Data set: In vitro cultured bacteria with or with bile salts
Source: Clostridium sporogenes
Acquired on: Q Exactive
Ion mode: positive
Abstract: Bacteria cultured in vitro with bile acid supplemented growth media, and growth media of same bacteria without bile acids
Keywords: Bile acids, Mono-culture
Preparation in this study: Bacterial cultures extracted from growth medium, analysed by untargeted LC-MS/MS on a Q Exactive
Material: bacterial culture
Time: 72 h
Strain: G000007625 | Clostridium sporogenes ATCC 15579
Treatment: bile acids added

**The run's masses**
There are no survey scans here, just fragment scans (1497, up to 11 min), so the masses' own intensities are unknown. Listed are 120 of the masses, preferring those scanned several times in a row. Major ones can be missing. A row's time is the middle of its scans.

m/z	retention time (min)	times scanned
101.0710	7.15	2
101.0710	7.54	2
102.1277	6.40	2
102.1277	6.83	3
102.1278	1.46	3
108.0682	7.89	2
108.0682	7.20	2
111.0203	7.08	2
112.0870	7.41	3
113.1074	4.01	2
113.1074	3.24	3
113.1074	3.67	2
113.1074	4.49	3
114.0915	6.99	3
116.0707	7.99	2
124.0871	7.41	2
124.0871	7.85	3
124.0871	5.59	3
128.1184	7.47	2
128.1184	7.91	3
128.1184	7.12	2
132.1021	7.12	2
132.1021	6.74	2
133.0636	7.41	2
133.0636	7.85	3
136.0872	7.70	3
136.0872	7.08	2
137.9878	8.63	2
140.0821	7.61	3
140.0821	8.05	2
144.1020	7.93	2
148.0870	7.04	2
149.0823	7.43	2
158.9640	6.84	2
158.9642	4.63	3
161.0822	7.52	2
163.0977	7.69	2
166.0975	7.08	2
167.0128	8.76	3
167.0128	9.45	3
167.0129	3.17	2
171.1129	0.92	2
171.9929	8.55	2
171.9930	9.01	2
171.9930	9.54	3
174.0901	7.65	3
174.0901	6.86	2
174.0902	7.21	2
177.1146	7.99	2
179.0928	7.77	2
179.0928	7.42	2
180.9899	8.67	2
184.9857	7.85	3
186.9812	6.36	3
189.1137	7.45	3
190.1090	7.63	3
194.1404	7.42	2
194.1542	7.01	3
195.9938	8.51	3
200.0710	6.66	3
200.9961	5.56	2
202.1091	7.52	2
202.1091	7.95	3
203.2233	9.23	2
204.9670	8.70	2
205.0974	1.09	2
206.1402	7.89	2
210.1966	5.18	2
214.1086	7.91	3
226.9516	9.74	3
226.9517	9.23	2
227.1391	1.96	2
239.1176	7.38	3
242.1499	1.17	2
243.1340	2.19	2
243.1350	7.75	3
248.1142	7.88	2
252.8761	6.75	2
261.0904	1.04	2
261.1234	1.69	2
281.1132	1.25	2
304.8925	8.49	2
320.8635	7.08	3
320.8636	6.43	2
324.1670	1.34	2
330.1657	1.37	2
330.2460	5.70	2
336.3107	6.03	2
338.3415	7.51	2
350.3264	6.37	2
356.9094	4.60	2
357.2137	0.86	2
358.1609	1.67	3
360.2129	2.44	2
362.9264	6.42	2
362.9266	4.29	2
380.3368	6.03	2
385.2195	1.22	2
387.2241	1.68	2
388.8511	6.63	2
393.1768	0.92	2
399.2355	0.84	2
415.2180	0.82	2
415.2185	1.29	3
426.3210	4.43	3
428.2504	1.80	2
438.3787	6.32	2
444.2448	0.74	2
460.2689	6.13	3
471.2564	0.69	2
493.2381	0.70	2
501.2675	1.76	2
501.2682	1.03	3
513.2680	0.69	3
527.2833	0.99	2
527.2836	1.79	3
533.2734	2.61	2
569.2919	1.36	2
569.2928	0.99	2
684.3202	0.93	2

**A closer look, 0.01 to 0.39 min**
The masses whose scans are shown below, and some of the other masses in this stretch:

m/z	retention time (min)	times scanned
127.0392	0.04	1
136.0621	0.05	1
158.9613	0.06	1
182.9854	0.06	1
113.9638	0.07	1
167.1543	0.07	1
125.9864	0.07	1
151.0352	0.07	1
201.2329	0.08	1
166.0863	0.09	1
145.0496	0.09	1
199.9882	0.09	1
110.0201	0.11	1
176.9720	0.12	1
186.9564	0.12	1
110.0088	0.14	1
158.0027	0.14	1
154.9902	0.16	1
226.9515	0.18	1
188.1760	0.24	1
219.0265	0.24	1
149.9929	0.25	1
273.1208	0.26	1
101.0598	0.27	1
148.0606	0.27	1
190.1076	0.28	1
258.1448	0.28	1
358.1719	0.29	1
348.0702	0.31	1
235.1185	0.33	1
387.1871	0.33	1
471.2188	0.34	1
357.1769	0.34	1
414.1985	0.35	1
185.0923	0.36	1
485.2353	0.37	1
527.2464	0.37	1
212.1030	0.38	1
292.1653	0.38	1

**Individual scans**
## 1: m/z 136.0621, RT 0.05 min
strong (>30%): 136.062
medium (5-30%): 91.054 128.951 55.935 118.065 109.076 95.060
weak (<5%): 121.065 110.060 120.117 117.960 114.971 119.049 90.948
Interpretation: Best ion formula, uncertain: C5H6N5+.

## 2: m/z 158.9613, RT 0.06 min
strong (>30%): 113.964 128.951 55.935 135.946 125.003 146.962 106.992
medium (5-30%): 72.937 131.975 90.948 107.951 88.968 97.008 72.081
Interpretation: Reads as salt cluster ion. (p = 0.80)

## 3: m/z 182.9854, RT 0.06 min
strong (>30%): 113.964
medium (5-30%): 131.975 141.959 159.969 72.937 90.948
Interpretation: Reads as inorganic or metal-containing ion. (p = 0.80)

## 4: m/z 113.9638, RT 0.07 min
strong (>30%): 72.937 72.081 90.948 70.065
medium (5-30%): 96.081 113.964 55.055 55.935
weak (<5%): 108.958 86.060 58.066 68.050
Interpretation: Likely iron adduct ion: FeC2H4NO+. A better scan would help confirm this. (p = 0.95)

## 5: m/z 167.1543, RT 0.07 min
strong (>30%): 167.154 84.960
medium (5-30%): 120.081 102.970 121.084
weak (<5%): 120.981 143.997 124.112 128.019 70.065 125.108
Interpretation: Composition C10H19N2+; not identified further. Possibly formed in the source. Some main peaks are unassigned, so the spectrum may be mixed.

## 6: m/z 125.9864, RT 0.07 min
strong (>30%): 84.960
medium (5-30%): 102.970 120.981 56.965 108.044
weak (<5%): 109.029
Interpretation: Likely calcium adduct ion: CaC3H4NO2+. (p = 0.65)

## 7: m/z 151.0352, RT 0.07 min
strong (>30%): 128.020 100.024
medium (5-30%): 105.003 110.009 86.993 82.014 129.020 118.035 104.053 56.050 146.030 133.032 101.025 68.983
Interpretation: Likely magnesium adduct ion: MgC5H7N2O2+. (p = 0.79)

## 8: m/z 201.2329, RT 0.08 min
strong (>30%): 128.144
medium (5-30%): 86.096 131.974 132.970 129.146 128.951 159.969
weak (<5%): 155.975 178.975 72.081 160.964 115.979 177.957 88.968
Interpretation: Ion C12H29N2+, likely [M+H]+ of C12H28N2; structure open. (p = 0.82). Class: Organonitrogen compounds.
Structure candidates for C12H28N2 [M+H]+, most likely first: N,N,N',N'-tetraethylbutane-1,4-diamine, CCN(CC)CCCCN(CC)CC 10% | something else 90%
Assigned peaks: 72.081 C4H10N+ | 86.096 C5H12N+ | 128.144 C8H18N+

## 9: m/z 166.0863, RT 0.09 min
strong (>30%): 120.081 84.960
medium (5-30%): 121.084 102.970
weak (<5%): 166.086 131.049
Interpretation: Tentatively Phenylalanine, NC(Cc1ccccc1)C(=O)O (C9H11NO2, [M+H]+). (p = 0.50).
Structure candidates for C9H11NO2 [M+H]+, most likely first: Phenylalanine, NC(Cc1ccccc1)C(=O)O 50% | something else 50%
Assigned peaks: 120.081 C8H10N+ | 166.086 C9H12NO2+ precursor

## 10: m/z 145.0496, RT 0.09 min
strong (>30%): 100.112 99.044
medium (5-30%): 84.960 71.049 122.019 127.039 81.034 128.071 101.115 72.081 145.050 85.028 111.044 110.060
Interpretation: Composition C6H9O4+; not identified further. Some main peaks are unassigned, so the spectrum may be mixed.

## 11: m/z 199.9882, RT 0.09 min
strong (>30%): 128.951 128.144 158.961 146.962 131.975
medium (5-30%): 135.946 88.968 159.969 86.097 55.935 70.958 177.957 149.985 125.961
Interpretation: Reads as inorganic or metal-containing ion. (p = 0.80)

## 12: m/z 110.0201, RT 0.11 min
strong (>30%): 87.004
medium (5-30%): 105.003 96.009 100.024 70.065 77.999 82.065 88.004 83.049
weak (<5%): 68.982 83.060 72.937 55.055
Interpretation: Reads as inorganic or metal-containing ion. (p = 0.91)

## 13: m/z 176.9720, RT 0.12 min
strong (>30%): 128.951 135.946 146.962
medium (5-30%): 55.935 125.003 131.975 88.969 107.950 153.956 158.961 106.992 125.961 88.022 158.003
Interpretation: Reads as inorganic or metal-containing ion. (p = 0.80)

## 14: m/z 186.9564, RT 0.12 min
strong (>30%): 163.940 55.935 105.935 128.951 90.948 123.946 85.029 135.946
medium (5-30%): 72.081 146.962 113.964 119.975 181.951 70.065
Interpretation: Reads as inorganic or metal-containing ion. (p = 0.80)

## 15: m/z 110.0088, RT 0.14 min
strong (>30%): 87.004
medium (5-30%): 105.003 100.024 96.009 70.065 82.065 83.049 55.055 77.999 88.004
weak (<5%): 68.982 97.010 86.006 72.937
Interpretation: Likely magnesium adduct ion: MgC3H4NO2+. (p = 0.94)

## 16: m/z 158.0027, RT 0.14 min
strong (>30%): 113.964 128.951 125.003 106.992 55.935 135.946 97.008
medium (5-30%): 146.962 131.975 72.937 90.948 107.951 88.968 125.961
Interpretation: Reads as inorganic or metal-containing ion. A better scan would help confirm this. (p = 0.78)

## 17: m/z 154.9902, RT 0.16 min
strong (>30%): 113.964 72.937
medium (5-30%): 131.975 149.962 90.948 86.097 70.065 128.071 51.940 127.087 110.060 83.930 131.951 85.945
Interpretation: Reads as inorganic or metal-containing ion. (p = 0.80)

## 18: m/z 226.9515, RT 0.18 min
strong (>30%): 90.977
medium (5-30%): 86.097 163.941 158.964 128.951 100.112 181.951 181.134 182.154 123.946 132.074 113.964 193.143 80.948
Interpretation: Reads as salt cluster ion. (p = 0.97)

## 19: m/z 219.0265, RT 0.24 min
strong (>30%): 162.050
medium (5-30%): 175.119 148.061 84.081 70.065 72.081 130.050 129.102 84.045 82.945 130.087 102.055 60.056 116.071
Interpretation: By mass alone: 130.050 C5H8NO3+, 102.055 C4H8NO2+, 84.045 C4H6NO+, 70.065 C4H8N+. Often a marker: 70.065 (proline immonium); isomers are possible. No formula scored well. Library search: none.

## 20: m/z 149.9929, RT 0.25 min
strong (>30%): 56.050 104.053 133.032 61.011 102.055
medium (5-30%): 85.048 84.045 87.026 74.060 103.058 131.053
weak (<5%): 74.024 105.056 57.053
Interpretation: No formula scored well. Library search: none.

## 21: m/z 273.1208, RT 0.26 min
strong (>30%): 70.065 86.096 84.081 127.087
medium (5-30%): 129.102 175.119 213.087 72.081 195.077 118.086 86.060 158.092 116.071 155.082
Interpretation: By mass alone: 158.092 C6H12N3O2+, 155.082 C7H11N2O2+, 129.102 C6H13N2O+, 127.087 C6H11N2O+, 118.086 C5H12NO2+, 116.071 C5H10NO2+, 86.096 C5H12N+, 86.060 C4H8NO+, 84.081 C5H10N+, 72.081 C4H10N+, 70.065 C4H8N+. Often a marker: 86.096 (leucine or isoleucine immonium), 84.081 (lysine or pipecolate immonium), 70.065 (proline immonium); isomers are possible. No formula scored well. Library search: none.

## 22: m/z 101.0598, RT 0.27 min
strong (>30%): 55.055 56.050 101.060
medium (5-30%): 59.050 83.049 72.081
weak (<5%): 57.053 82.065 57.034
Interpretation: Composition C5H9O2+; not identified further. Possibly formed in the source. (p = 1.00).
Assigned peaks: 55.055 C4H7+ | 59.050 C3H7O+ | 83.049 C5H7O+ | 101.060 C5H9O2+ precursor

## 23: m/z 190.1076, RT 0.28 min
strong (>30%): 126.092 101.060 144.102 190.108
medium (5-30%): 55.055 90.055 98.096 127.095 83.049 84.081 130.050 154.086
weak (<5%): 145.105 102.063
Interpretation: Composition C8H16NO4+; not identified further. (p = 1.00). Class: Carboxylic acids and derivatives.
Assigned peaks: 55.055 C4H7+ | 83.049 C5H7O+ | 84.081 C5H10N+ | 90.055 C3H8NO2+ | 98.096 C6H12N+ | 101.060 C5H9O2+ | 126.092 C7H12NO+ | 130.050 C5H8NO3+ | 144.102 C7H14NO2+ | 154.086 C8H12NO2+ | 190.108 C8H16NO4+ precursor

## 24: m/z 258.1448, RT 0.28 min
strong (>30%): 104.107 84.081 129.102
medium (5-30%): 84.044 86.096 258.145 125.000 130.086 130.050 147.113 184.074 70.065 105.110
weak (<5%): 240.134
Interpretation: Composition C11H20N3O4+; not identified further. (p = 0.99). Class: Carboxylic acids and derivatives.
Assigned peaks: 70.065 C4H8N+ | 84.044 C4H6NO+ | 84.081 C5H10N+ | 86.096 C5H12N+ | 104.107 C5H14NO+ | 129.102 C6H13N2O+ | 130.050 C5H8NO3+ | 130.086 C6H12NO2+ | 147.113 C6H15N2O2+ | 240.134 C11H18N3O3+ | 258.145 C11H20N3O4+ precursor

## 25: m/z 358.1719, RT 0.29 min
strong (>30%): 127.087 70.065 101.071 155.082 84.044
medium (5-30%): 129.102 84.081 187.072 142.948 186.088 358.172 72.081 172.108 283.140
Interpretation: Ion C14H24N5O6+, likely [M+H]+ of C14H23N5O6; structure open. (p = 0.98).
Structure candidates for C14H23N5O6 [M+H]+, most likely first: NCC(=O)N1CCCC1C(=O)NC(CCC(N)=O)C(=O)NCC(=O)O (in silico) 18% | something else 82%
Assigned peaks: 70.065 C4H8N+ | 72.081 C4H10N+ | 84.044 C4H6NO+ | 84.081 C5H10N+ | 101.071 C4H9N2O+ | 127.087 C6H11N2O+ | 129.102 C6H13N2O+ | 155.082 C7H11N2O2+ | 172.108 C7H14N3O2+ | 186.088 C7H12N3O3+ | 187.072 C7H11N2O4+ | 283.140 C12H19N4O4+ | 358.172 C14H24N5O6+ precursor

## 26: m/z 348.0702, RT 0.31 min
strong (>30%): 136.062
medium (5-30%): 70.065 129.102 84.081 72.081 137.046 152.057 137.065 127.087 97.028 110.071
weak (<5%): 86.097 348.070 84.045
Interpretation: Likely adenosine 5'-monophosphate, Nc1ncnc2c1ncn2C1OC(COP(=O)(O)O)C(O)C1O (C10H14N5O7P, [M+H]+). (p = 0.76). Class: Purine nucleotides.
Structure candidates for C10H14N5O7P [M+H]+, most likely first: adenosine 5'-monophosphate, Nc1ncnc2c1ncn2C1OC(COP(=O)(O)O)C(O)C1O 76% | 2'-Adenylic acid, Nc1ncnc2c1ncn2C1OC(CO)C(O)C1OP(=O)(O)O 3% | something else 21%
Assigned peaks: 70.065 C4H8N+ | 72.081 C4H10N+ | 84.081 C5H10N+ | 86.097 C5H12N+ | 97.028 C5H5O2+ | 110.071 C5H8N3+ | 127.087 C6H11N2O+ | 129.102 C6H13N2O+ | 136.062 C5H6N5+ protonated adenine | 137.046 C5H5N4O+ | 152.057 C5H6N5O+ | 348.070 C10H15N5O7P+ precursor

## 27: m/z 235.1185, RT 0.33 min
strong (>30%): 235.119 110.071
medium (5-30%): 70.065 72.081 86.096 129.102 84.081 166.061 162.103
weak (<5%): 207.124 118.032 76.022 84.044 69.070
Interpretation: Likely Cyclo(his-pro), O=C1C(Cc2cnc[nH]2)N=C(O)C2CCCN12 (C11H14N4O2, [M+H]+). (p = 0.88). Class: Carboxylic acids and derivatives.
Structure candidates for C11H14N4O2 [M+H]+, most likely first: Cyclo(his-pro), O=C1C(Cc2cnc[nH]2)N=C(O)C2CCCN12 88% | something else 12%
Assigned peaks: 69.070 C5H9+ | 70.065 C4H8N+ pyrrolinium (proline/pyrrolidine immonium) | 72.081 C4H10N+ | 84.044 C4H6NO+ | 84.081 C5H10N+ | 86.096 C5H12N+ | 110.071 C5H8N3+ histidine immonium | 162.103 C9H12N3+ | 166.061 C7H8N3O2+ | 207.124 C10H15N4O+ | 235.119 C11H15N4O2+ precursor

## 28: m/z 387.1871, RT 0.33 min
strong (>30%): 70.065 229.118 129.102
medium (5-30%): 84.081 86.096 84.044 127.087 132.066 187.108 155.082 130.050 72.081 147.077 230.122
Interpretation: Best ion formula, uncertain: C16H27N4O7+. (p = 0.60).
Assigned peaks: 70.065 C4H8N+ | 72.081 C4H10N+ | 84.044 C4H6NO+ | 84.081 C5H10N+ | 86.096 C5H12N+ | 127.087 C6H11N2O+ | 129.102 C6H13N2O+ | 130.050 C5H8NO3+ | 132.066 C5H10NO3+ | 147.077 C5H11N2O3+ | 155.082 C7H11N2O2+ | 187.108 C8H15N2O3+ | 229.118 C10H17N2O4+

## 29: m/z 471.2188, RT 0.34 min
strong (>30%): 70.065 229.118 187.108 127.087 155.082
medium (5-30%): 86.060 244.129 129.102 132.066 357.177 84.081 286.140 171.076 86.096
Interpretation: Ion C19H31N6O8+, likely [M+H]+ of C19H30N6O8; structure open. (p = 0.78).
Assigned peaks: 70.065 C4H8N+ | 84.081 C5H10N+ | 86.060 C4H8NO+ | 86.096 C5H12N+ | 127.087 C6H11N2O+ | 129.102 C6H13N2O+ | 132.066 C5H10NO3+ | 155.082 C7H11N2O2+ | 171.076 C7H11N2O3+ | 187.108 C8H15N2O3+ | 229.118 C10H17N2O4+ | 244.129 C10H18N3O4+ | 286.140 C12H20N3O5+ | 357.177 C15H25N4O6+

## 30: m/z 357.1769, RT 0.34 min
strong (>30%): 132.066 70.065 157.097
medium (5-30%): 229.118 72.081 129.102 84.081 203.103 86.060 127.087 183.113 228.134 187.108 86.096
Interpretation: Ion C15H25N4O6+, likely [M+H]+ of C15H24N4O6; structure open. (p = 1.00). Class: Polypeptides.
Structure candidates for C15H24N4O6 [M+H]+, most likely first: CC(NC(=O)C1CCCN1)C(=O)NCC(=O)N1CC(O)CC1C(=O)O (in silico) 9% | CC(NC(=O)CNC(=O)C1CCCN1)C(=O)N1CC(O)CC1C(=O)O (in silico) 6% | something else 85%
Assigned peaks: 70.065 C4H8N+ | 72.081 C4H10N+ | 84.081 C5H10N+ | 86.060 C4H8NO+ | 86.096 C5H12N+ | 127.087 C6H11N2O+ | 129.102 C6H13N2O+ | 132.066 C5H10NO3+ | 157.097 C7H13N2O2+ | 183.113 C9H15N2O2+ | 187.108 C8H15N2O3+ | 203.103 C8H15N2O4+ | 228.134 C10H18N3O3+ | 229.118 C10H17N2O4+

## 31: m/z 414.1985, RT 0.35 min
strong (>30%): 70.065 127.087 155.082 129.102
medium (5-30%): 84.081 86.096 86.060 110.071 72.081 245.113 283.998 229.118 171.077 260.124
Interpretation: Best ion formula, uncertain: C17H28N5O7+. Another ion of the same compound would help confirm this. (p = 0.79).
Assigned peaks: 70.065 C4H8N+ | 72.081 C4H10N+ | 84.081 C5H10N+ | 86.060 C4H8NO+ | 86.096 C5H12N+ | 110.071 C5H8N3+ | 127.087 C6H11N2O+ | 129.102 C6H13N2O+ | 155.082 C7H11N2O2+ | 171.077 C7H11N2O3+ | 229.118 C10H17N2O4+ | 245.113 C10H17N2O5+ | 260.124 C10H18N3O5+

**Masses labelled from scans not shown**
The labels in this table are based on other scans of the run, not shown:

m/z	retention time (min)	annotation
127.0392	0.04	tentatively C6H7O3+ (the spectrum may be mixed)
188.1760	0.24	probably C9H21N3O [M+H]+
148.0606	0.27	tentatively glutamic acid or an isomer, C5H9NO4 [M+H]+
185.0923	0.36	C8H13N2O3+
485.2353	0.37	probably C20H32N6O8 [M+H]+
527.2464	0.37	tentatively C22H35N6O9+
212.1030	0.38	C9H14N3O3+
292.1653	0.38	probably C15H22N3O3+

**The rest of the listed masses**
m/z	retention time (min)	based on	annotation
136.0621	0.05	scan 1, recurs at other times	tentatively C5H6N5+ (perhaps background, or a peak's tail)
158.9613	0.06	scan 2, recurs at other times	probably a salt cluster ion (perhaps background, or a peak's tail)
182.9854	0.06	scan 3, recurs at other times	probably an inorganic or metal-containing ion (perhaps background, or a peak's tail)
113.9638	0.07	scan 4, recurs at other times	probably an iron adduct ion (perhaps background, or a peak's tail)
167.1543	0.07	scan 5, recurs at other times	probably C10H19N2+ (the spectrum may be mixed) (perhaps background, or a peak's tail)
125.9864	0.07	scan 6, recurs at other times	probably a calcium adduct ion (perhaps background, or a peak's tail)
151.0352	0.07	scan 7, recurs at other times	probably a magnesium adduct ion (perhaps background, or a peak's tail)
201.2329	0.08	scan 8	probably C12H28N2 [M+H]+
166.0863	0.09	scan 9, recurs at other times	tentatively Phenylalanine, C9H11NO2 [M+H]+ (perhaps background, or a peak's tail)
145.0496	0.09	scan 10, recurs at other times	probably C6H9O4+ (the spectrum may be mixed) (perhaps background, or a peak's tail)
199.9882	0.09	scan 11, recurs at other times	probably an inorganic or metal-containing ion (perhaps background, or a peak's tail)
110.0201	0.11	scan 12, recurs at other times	probably an inorganic or metal-containing ion (perhaps background, or a peak's tail)
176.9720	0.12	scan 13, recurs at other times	probably an inorganic or metal-containing ion (perhaps background, or a peak's tail)
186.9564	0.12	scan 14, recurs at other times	probably an inorganic or metal-containing ion (perhaps background, or a peak's tail)
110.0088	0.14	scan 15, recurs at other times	probably a magnesium adduct ion (perhaps background, or a peak's tail)
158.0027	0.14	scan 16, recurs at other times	probably an inorganic or metal-containing ion (perhaps background, or a peak's tail)
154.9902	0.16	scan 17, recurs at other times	probably an inorganic or metal-containing ion (perhaps background, or a peak's tail)
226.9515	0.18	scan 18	probably a salt cluster ion
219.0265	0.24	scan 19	unassigned
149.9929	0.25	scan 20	unassigned
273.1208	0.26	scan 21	unassigned
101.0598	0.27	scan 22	C5H9O2+
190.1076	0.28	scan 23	C8H16NO4+
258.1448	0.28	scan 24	C11H20N3O4+
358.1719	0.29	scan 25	probably C14H23N5O6 [M+H]+
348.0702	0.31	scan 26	likely adenosine 5'-monophosphate, C10H14N5O7P [M+H]+
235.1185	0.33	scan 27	likely Cyclo(his-pro), C11H14N4O2 [M+H]+
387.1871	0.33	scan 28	tentatively C16H27N4O7+
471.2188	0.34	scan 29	probably C19H30N6O8 [M+H]+
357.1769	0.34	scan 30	probably C15H24N4O6 [M+H]+
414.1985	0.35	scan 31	tentatively C17H28N5O7+